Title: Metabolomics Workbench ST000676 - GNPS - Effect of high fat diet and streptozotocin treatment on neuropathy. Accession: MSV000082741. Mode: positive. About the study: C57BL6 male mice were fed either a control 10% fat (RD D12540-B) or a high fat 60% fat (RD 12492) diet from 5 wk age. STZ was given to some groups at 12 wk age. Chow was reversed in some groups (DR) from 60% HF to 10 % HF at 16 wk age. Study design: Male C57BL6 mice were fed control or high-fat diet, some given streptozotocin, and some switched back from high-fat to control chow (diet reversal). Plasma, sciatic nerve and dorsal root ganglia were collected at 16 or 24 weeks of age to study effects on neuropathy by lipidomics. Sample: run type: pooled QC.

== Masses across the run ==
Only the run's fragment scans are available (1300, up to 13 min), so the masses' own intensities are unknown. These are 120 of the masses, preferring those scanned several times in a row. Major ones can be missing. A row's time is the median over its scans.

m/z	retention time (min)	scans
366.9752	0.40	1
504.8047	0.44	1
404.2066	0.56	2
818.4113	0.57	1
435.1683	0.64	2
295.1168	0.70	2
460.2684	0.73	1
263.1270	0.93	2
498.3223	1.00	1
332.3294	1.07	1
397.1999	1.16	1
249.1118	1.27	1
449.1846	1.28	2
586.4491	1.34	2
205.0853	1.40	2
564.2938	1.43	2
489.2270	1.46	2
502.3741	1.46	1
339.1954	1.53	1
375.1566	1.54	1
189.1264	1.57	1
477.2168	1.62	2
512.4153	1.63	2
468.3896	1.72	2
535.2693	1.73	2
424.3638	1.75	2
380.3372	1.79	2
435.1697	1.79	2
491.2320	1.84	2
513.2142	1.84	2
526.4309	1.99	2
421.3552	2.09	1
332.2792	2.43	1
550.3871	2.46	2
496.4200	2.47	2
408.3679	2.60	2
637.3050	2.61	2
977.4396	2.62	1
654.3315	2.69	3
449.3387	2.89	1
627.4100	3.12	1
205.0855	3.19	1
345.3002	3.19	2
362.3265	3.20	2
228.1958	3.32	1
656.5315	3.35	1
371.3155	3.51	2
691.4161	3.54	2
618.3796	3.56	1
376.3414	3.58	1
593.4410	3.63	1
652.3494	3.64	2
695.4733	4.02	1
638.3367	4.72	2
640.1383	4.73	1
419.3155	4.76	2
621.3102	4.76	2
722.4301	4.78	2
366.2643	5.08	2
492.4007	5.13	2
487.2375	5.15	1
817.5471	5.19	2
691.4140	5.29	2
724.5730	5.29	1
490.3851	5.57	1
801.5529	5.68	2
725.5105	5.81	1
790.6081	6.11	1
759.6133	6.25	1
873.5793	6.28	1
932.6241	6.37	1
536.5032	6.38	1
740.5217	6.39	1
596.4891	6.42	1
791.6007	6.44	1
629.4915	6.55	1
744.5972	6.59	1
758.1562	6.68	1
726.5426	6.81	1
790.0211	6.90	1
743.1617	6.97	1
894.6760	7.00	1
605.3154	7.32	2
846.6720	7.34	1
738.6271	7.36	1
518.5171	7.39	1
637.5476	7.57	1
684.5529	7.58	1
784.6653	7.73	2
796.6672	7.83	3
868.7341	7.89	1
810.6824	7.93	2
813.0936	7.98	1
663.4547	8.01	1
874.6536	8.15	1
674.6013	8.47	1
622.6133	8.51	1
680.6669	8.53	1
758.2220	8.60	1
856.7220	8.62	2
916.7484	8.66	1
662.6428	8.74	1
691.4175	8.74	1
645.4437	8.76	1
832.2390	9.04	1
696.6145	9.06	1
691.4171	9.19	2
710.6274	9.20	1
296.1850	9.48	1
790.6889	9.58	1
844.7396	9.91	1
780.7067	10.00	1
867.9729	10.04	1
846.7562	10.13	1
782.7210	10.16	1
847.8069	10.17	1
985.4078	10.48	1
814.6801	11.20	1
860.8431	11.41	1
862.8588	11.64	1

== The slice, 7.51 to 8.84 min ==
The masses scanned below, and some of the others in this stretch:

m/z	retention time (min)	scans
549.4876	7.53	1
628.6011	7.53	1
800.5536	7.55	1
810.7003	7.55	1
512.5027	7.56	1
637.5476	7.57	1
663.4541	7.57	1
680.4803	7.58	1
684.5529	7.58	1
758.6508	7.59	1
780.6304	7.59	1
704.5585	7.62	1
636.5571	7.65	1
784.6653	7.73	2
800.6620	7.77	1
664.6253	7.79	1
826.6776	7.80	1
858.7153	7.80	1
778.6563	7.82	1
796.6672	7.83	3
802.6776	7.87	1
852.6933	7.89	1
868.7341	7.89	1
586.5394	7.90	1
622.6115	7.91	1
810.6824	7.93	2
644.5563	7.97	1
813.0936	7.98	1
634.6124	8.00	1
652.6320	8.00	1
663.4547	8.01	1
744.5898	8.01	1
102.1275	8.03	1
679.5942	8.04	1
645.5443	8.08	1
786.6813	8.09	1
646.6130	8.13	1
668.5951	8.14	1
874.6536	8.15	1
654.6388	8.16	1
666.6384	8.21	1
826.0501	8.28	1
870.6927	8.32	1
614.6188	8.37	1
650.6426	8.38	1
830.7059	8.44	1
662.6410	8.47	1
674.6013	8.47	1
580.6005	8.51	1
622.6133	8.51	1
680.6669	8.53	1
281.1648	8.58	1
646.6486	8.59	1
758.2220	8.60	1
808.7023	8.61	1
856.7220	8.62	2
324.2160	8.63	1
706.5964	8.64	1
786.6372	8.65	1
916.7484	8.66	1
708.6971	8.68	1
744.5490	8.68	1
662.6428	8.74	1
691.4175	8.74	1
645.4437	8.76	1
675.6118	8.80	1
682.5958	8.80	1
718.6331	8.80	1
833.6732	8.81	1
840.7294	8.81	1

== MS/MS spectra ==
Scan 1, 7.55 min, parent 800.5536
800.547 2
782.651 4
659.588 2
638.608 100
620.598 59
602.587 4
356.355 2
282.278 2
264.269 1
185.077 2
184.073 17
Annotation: Best ion formula, uncertain: C45H80NNaO7P+. Another ion of the same compound would help confirm this.

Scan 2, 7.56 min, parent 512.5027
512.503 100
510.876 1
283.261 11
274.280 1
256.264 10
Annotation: Ion formula C32H66NO3+; adduct and structure open.
Peak assignments:
- m/z 512.503 C32H66NO3+ (precursor)
- m/z 283.261 C18H35O2+
- m/z 256.264 C16H34NO+

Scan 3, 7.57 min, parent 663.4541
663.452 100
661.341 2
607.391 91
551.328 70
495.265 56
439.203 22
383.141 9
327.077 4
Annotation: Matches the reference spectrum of Tris(2,4-di-tert-butylphenyl)phosphate. Formula C42H63O4P, ion [M+H]+, structure CC(C)(C)c1ccc(OP(=O)(Oc2ccc(C(C)(C)C)cc2C(C)(C)C)Oc2ccc(C(C)(C)C)cc2C(C)(C)C)c(C(C)(C)C)c1. Stereochemistry is not determined. Class: Organic phosphoric acids and derivatives.
Peak assignments:
- m/z 663.452 C42H64O4P+ (precursor)
- m/z 607.391 C38H56O4P+ (C4H8 lost)
- m/z 551.328 C34H48O4P+ (C8H16 lost)
- m/z 495.265 C30H40O4P+ (C12H24 lost)
- m/z 439.203 C26H32O4P+
- m/z 383.141 C22H24O4P+

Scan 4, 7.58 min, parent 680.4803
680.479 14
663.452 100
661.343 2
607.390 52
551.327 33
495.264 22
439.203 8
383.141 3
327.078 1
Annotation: Comes out with scan 3, and the two masses fit one molecule, C42H63O4P, as [M+H]+ there and [M+NH4]+ here. Tentatively Tris(2,4-di-tert-butylphenyl)phosphate, CC(C)(C)c1ccc(OP(=O)(Oc2ccc(C(C)(C)C)cc2C(C)(C)C)Oc2ccc(C(C)(C)C)cc2C(C)(C)C)c(C(C)(C)C)c1 (C42H63O4P, [M+NH4]+). Class: Organic phosphoric acids and derivatives.
Chance of each structure for C42H63O4P [M+NH4]+:
- Tris(2,4-di-tert-butylphenyl)phosphate, CC(C)(C)c1ccc(OP(=O)(Oc2ccc(C(C)(C)C)cc2C(C)(C)C)Oc2ccc(C(C)(C)C)cc2C(C)(C)C)c(C(C)(C)C)c1 0.61
- tris(3,5-ditert-butylphenyl) phosphate, CC(C)(C)c1cc(OP(=O)(Oc2cc(C(C)(C)C)cc(C(C)(C)C)c2)Oc2cc(C(C)(C)C)cc(C(C)(C)C)c2)cc(C(C)(C)C)c1 0.04
- other 0.35
Peak assignments:
- m/z 680.479 C42H67NO4P+ (precursor)
- m/z 663.452 C42H64O4P+ (NH3 lost)
- m/z 607.390 C38H56O4P+ (C4H11N lost)
- m/z 551.327 C34H48O4P+ (C8H19N lost)
- m/z 495.264 C30H40O4P+ (C12H27N lost)
- m/z 439.203 C26H32O4P+

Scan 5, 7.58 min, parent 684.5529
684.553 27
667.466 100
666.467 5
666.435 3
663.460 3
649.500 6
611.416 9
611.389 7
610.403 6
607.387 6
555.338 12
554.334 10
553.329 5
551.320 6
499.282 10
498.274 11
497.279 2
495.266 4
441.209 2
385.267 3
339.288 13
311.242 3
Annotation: Best ion formula, uncertain: C43H74NO5+. Much of the strong signal is not assigned to this ion.

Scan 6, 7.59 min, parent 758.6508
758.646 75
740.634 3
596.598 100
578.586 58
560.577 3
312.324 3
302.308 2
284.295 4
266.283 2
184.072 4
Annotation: Likely the lipid HexCer 38:0;O2 (C44H87NO8, [M+H]+).
Peak assignments:
- m/z 758.646 C44H88NO8+ (precursor)
- m/z 596.598 C38H78NO3+ (C6H10O5 lost)
- m/z 578.586 C38H76NO2+ (C6H12O6 lost)
- m/z 284.295 C18H38NO+

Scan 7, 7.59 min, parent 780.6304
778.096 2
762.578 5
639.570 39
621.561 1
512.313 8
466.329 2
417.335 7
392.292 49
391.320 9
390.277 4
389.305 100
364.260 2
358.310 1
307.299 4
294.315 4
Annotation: Comes out with scan 6, and the two masses fit one molecule, C44H87NO8, as [M+H]+ there and [M+Na]+ here. Likely the lipid HexCer 38:0;O2 (C44H87NO8, [M+Na]+). Another ion of the same compound would help confirm this.
Peak assignments:
- m/z 389.305 C25H41O3+

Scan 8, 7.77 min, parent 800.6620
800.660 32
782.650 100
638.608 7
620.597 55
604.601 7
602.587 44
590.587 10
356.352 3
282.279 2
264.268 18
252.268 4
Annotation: Ion formula C46H90NO9+; adduct and structure open. Class: Fatty Acyls.
Peak assignments:
- m/z 800.660 C46H90NO9+ (precursor)
- m/z 782.650 C46H88NO8+ (H2O lost)
- m/z 638.608 C40H80NO4+ (C6H10O5 lost)
- m/z 620.597 C40H78NO3+ (C6H12O6 lost)
- m/z 604.601 C40H78NO2+ (C6H12O7 lost)
- m/z 602.587 C40H76NO2+ (C6H14O7 lost)
- m/z 590.587 C39H76NO2+
- m/z 264.268 C18H34N+

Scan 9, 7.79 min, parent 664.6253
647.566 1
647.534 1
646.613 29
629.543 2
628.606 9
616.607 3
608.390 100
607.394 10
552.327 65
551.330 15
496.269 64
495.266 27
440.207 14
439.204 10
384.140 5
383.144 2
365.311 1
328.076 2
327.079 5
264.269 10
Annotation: Best ion formula, uncertain: C42H82NO4+.

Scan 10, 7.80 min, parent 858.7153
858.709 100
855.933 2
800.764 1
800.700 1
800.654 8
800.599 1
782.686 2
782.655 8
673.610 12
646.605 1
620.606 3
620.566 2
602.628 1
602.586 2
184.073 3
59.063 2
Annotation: Best ion formula, uncertain: C48H96N3O9+. Another ion of the same compound would help confirm this.
Peak assignments:
- m/z 858.709 C48H96N3O9+ (precursor)
- m/z 800.700 C47H94NO8+ (CH2N2O lost)
- m/z 800.654 C46H90NO9+ (C2H6N2 lost)
- m/z 782.686 C47H92NO7+ (CH4N2O2 lost)
- m/z 782.655 C45H88N3O7+ (C3H8O2 lost)
- m/z 673.610 C39H81N2O6+ (C9H15NO3 lost)
- m/z 646.605 C37H80N3O5+
- m/z 620.606 C39H78N3O2+

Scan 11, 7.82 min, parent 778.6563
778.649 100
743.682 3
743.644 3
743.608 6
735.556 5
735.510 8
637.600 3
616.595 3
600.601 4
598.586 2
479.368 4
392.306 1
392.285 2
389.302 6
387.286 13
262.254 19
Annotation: Likely the lipid HexCer 41:2;O2 (C47H89NO8, [M+H-H2O]+). This scan alone may not settle the call.
Peak assignments:
- m/z 778.649 C47H88NO7+ (precursor)
- m/z 743.644 C47H85NO5+•
- m/z 616.595 C45H76+•
- m/z 389.302 C25H41O3+
- m/z 387.286 C25H39O3+
- m/z 262.254 C18H32N+

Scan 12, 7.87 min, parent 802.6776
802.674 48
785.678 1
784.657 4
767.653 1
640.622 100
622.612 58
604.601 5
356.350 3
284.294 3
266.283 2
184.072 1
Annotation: Likely the lipid HexCer 40:0;O3 (C46H91NO9, [M+H]+).
Peak assignments:
- m/z 802.674 C46H92NO9+ (precursor)
- m/z 640.622 C40H82NO4+ (C6H10O5 lost)
- m/z 622.612 C40H80NO3+ (C6H12O6 lost)
- m/z 604.601 C40H78NO2+ (C6H14O7 lost)

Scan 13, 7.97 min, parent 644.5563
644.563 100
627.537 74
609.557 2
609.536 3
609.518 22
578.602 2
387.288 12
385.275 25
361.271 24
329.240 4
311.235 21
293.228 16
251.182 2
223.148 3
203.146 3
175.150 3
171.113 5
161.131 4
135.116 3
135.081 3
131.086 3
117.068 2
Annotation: Best ion formula, uncertain: C41H74NO4+.
Peak assignments:
- m/z 644.563 C41H74NO4+ (precursor)
- m/z 627.537 C41H71O4+ (NH3 lost)
- m/z 387.288 C25H39O3+
- m/z 361.271 C23H37O3+
- m/z 311.235 C22H31O+
- m/z 293.228 C22H29+
- m/z 223.148 C17H19+
- m/z 161.131 C12H17+

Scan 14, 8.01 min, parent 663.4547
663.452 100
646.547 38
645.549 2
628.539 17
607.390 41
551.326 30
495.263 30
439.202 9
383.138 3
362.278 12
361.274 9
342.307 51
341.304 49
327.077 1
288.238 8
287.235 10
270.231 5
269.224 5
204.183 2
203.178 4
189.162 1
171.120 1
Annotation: Best ion formula, uncertain: C42H64O4P+.

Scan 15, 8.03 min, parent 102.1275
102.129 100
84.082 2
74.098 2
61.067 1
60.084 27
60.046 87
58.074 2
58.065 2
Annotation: Best ion formula, uncertain: C6H16N+.

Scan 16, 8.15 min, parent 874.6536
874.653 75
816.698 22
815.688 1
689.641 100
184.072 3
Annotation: Ion formula C48H93NO10P+; adduct and structure open. Class: Glycerophospholipids.
Peak assignments:
- m/z 874.653 C48H93NO10P+ (precursor)
- m/z 689.641 C45H85O4+ (C3H8NO6P lost)

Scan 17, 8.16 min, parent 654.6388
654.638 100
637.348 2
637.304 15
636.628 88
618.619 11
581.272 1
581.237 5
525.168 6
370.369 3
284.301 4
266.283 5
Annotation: C41H84NO4+; most likely C41H83NO4 as [M+H]+. No structure assigned. Class: Sphingolipids.
Peak assignments:
- m/z 654.638 C41H84NO4+ (precursor)
- m/z 636.628 C41H82NO3+ (H2O lost)
- m/z 618.619 C41H80NO2+ (2 H2O lost)
- m/z 266.283 C18H36N+

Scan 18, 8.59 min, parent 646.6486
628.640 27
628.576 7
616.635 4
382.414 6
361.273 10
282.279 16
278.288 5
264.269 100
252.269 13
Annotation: Ion formula C43H84NO2+; adduct and structure open. Class: Sphingolipids.
Peak assignments:
- m/z 628.640 C43H82NO+ (H2O lost)
- m/z 616.635 C42H82NO+ (CH2O lost)
- m/z 282.279 C18H36NO+
- m/z 264.269 C18H34N+
- m/z 252.269 C17H34N+

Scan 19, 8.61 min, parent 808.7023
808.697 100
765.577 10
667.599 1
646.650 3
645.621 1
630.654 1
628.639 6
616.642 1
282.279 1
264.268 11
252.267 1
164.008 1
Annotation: C49H94NO7+; most likely C49H95NO8 as [M+H-H2O]+. No structure assigned.
Peak assignments:
- m/z 808.697 C49H94NO7+ (precursor)
- m/z 646.650 C43H84NO2+ (C6H10O5 lost)
- m/z 630.654 C43H84NO+ (C6H10O6 lost)
- m/z 628.639 C43H82NO+ (C6H12O6 lost)
- m/z 616.642 C42H82NO+ (C7H12O6 lost)
- m/z 282.279 C18H36NO+
- m/z 264.268 C18H34N+
- m/z 252.267 C17H34N+

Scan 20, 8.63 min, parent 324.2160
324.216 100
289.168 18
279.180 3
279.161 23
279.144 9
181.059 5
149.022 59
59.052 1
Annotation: Ion formula C18H30NO4+; adduct and structure open. Class: Benzene and substituted derivatives.
Peak assignments:
- m/z 324.216 C18H30NO4+ (precursor)
- m/z 149.022 C8H5O3+

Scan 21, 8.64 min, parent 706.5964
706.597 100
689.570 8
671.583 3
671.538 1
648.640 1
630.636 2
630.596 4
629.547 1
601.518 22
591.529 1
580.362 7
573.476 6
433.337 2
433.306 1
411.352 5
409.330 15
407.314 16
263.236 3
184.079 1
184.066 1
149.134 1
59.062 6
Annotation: Ion formula C43H80NO6+; adduct and structure open. Class: Glycerolipids.
Peak assignments:
- m/z 706.597 C43H80NO6+ (precursor)
- m/z 689.570 C43H77O6+ (NH3 lost)
- m/z 671.583 C43H77NO4+•
- m/z 630.596 C42H78O3+•
- m/z 601.518 C39H69O4+ (C4H11NO2 lost)
- m/z 573.476 C36H63NO4+•
- m/z 409.330 C25H45O4+
- m/z 407.314 C25H43O4+
- m/z 263.236 C18H31O+

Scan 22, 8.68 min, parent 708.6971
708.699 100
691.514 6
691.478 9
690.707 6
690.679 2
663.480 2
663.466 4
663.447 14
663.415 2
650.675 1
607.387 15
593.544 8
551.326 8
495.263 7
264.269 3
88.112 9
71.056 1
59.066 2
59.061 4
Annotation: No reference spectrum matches. No confident formula. Low-mass fragments fit 88.112 C5H14N+, 59.061 C2H7N2+.

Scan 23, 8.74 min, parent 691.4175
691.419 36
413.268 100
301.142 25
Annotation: Best ion formula, uncertain: C40H60NaO8+. This scan alone may not settle the call.

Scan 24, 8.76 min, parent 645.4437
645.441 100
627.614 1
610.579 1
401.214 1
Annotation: Best ion formula, uncertain: C42H62O3P+. Another ion of the same compound would help confirm this.

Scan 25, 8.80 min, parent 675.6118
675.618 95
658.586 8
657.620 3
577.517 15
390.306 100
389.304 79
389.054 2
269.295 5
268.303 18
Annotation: Best ion formula, uncertain: C43H80NO4+. The selected precursor is its M+1 isotope peak.

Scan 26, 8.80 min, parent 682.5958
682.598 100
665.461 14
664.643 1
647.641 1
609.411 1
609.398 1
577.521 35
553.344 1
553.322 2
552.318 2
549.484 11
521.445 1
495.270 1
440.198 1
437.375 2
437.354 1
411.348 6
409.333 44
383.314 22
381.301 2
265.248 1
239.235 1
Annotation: Ion formula C41H80NO6+; adduct and structure open. Class: Glycerolipids.
Peak assignments:
- m/z 682.598 C41H80NO6+ (precursor)
- m/z 549.484 C35H65O4+ (C6H15NO2 lost)
- m/z 411.348 C25H47O4+
- m/z 409.333 C25H45O4+
- m/z 383.314 C23H43O4+

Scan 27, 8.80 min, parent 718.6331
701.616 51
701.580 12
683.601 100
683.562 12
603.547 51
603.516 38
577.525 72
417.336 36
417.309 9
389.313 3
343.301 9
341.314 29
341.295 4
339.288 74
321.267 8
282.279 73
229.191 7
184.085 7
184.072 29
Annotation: Best ion formula, uncertain: C45H84NO5+.

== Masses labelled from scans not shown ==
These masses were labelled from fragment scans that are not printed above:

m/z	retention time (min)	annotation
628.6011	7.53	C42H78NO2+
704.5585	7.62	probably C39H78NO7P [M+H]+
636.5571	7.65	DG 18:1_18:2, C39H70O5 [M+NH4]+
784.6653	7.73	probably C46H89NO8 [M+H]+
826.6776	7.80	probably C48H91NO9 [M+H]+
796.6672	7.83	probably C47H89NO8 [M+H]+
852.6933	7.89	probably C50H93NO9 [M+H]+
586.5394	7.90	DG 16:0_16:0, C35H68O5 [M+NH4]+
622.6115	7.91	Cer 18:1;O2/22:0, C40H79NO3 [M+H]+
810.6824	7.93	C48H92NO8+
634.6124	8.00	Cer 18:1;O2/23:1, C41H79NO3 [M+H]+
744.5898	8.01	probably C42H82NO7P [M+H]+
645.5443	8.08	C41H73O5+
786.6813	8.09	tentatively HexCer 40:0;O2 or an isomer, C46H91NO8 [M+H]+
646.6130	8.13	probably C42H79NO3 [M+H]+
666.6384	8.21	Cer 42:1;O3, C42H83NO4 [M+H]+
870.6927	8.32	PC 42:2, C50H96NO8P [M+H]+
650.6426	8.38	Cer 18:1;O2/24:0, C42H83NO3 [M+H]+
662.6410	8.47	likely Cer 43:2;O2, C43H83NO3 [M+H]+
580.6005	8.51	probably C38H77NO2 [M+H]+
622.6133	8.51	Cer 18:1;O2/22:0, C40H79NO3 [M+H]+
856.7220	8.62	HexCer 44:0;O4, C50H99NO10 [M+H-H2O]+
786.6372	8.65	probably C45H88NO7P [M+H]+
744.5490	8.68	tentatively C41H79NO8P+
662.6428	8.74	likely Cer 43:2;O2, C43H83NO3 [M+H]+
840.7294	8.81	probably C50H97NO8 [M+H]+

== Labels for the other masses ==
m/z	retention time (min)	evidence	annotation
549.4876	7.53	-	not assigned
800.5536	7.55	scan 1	tentatively C45H80NNaO7P+
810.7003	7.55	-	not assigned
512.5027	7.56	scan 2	C32H66NO3+
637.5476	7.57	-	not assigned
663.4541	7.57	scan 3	putatively Tris(2,4-di-tert-butylphenyl)phosphate, C42H63O4P [M+H]+, usually a lab contaminant
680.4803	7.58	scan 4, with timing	probably [M+NH4]+ of the molecule that gives 663.4541 (putatively Tris(2,4-di-tert-butylphenyl)phosphate), usually a lab contaminant
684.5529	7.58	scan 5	tentatively C43H74NO5+ (the spectrum may be mixed)
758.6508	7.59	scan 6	likely HexCer 38:0;O2, C44H87NO8 [M+H]+
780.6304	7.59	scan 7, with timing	probably [M+Na]+ of the molecule that gives 758.6508 (likely HexCer 38:0;O2)
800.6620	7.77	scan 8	C46H90NO9+
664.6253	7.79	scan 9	tentatively C42H82NO4+
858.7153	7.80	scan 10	tentatively C48H96N3O9+
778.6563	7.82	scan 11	likely HexCer 41:2;O2, C47H89NO8 [M+H-H2O]+
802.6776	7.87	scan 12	likely HexCer 40:0;O3, C46H91NO9 [M+H]+
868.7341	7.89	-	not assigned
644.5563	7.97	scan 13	tentatively C41H74NO4+
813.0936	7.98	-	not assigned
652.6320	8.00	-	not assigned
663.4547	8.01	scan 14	tentatively C42H64O4P+
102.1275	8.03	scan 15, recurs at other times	tentatively C6H16N+ (perhaps background, or a peak's tail)
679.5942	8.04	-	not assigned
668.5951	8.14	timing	probably [M+Na]+ of the molecule that gives 646.6130 (C42H79NO3)
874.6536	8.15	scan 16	C48H93NO10P+
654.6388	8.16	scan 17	probably C41H83NO4 [M+H]+
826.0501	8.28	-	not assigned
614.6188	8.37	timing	probably [M+H-2H2O]+ of the molecule that gives 650.6426 (Cer 18:1;O2/24:0)
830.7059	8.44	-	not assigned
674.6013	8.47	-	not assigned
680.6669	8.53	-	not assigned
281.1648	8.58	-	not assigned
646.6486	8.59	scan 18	C43H84NO2+
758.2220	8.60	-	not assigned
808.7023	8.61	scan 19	probably C49H95NO8 [M+H-H2O]+
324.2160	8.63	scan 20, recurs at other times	C18H30NO4+ (perhaps background, or a peak's tail)
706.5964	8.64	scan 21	C43H80NO6+
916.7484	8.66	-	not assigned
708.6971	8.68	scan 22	not assigned
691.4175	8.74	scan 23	tentatively C40H60NaO8+
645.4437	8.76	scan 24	tentatively C42H62O3P+
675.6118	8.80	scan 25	perhaps an isotope peak of C43H80NO4+
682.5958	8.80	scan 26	C41H80NO6+
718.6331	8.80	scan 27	tentatively C45H84NO5+
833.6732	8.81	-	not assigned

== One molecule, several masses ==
- At 7.57 min, 2 masses probably come from one molecule, putatively Tris(2,4-di-tert-butylphenyl)phosphate (C42H63O4P), usually a lab contaminant: 663.4541 [M+H]+ and 680.4803 [M+NH4]+.
- At 7.59 min, 2 masses probably come from one molecule, likely HexCer 38:0;O2 (C44H87NO8): 758.6508 [M+H]+ and 780.6304 [M+Na]+.
- At 8.13 min, 2 masses probably come from one molecule, C42H79NO3: 646.6130 [M+H]+ and 668.5951 [M+Na]+.
- At 8.38 min, 2 masses probably come from one molecule, Cer 18:1;O2/24:0 (C42H83NO3): 650.6426 [M+H]+ and 614.6188 [M+H-2H2O]+.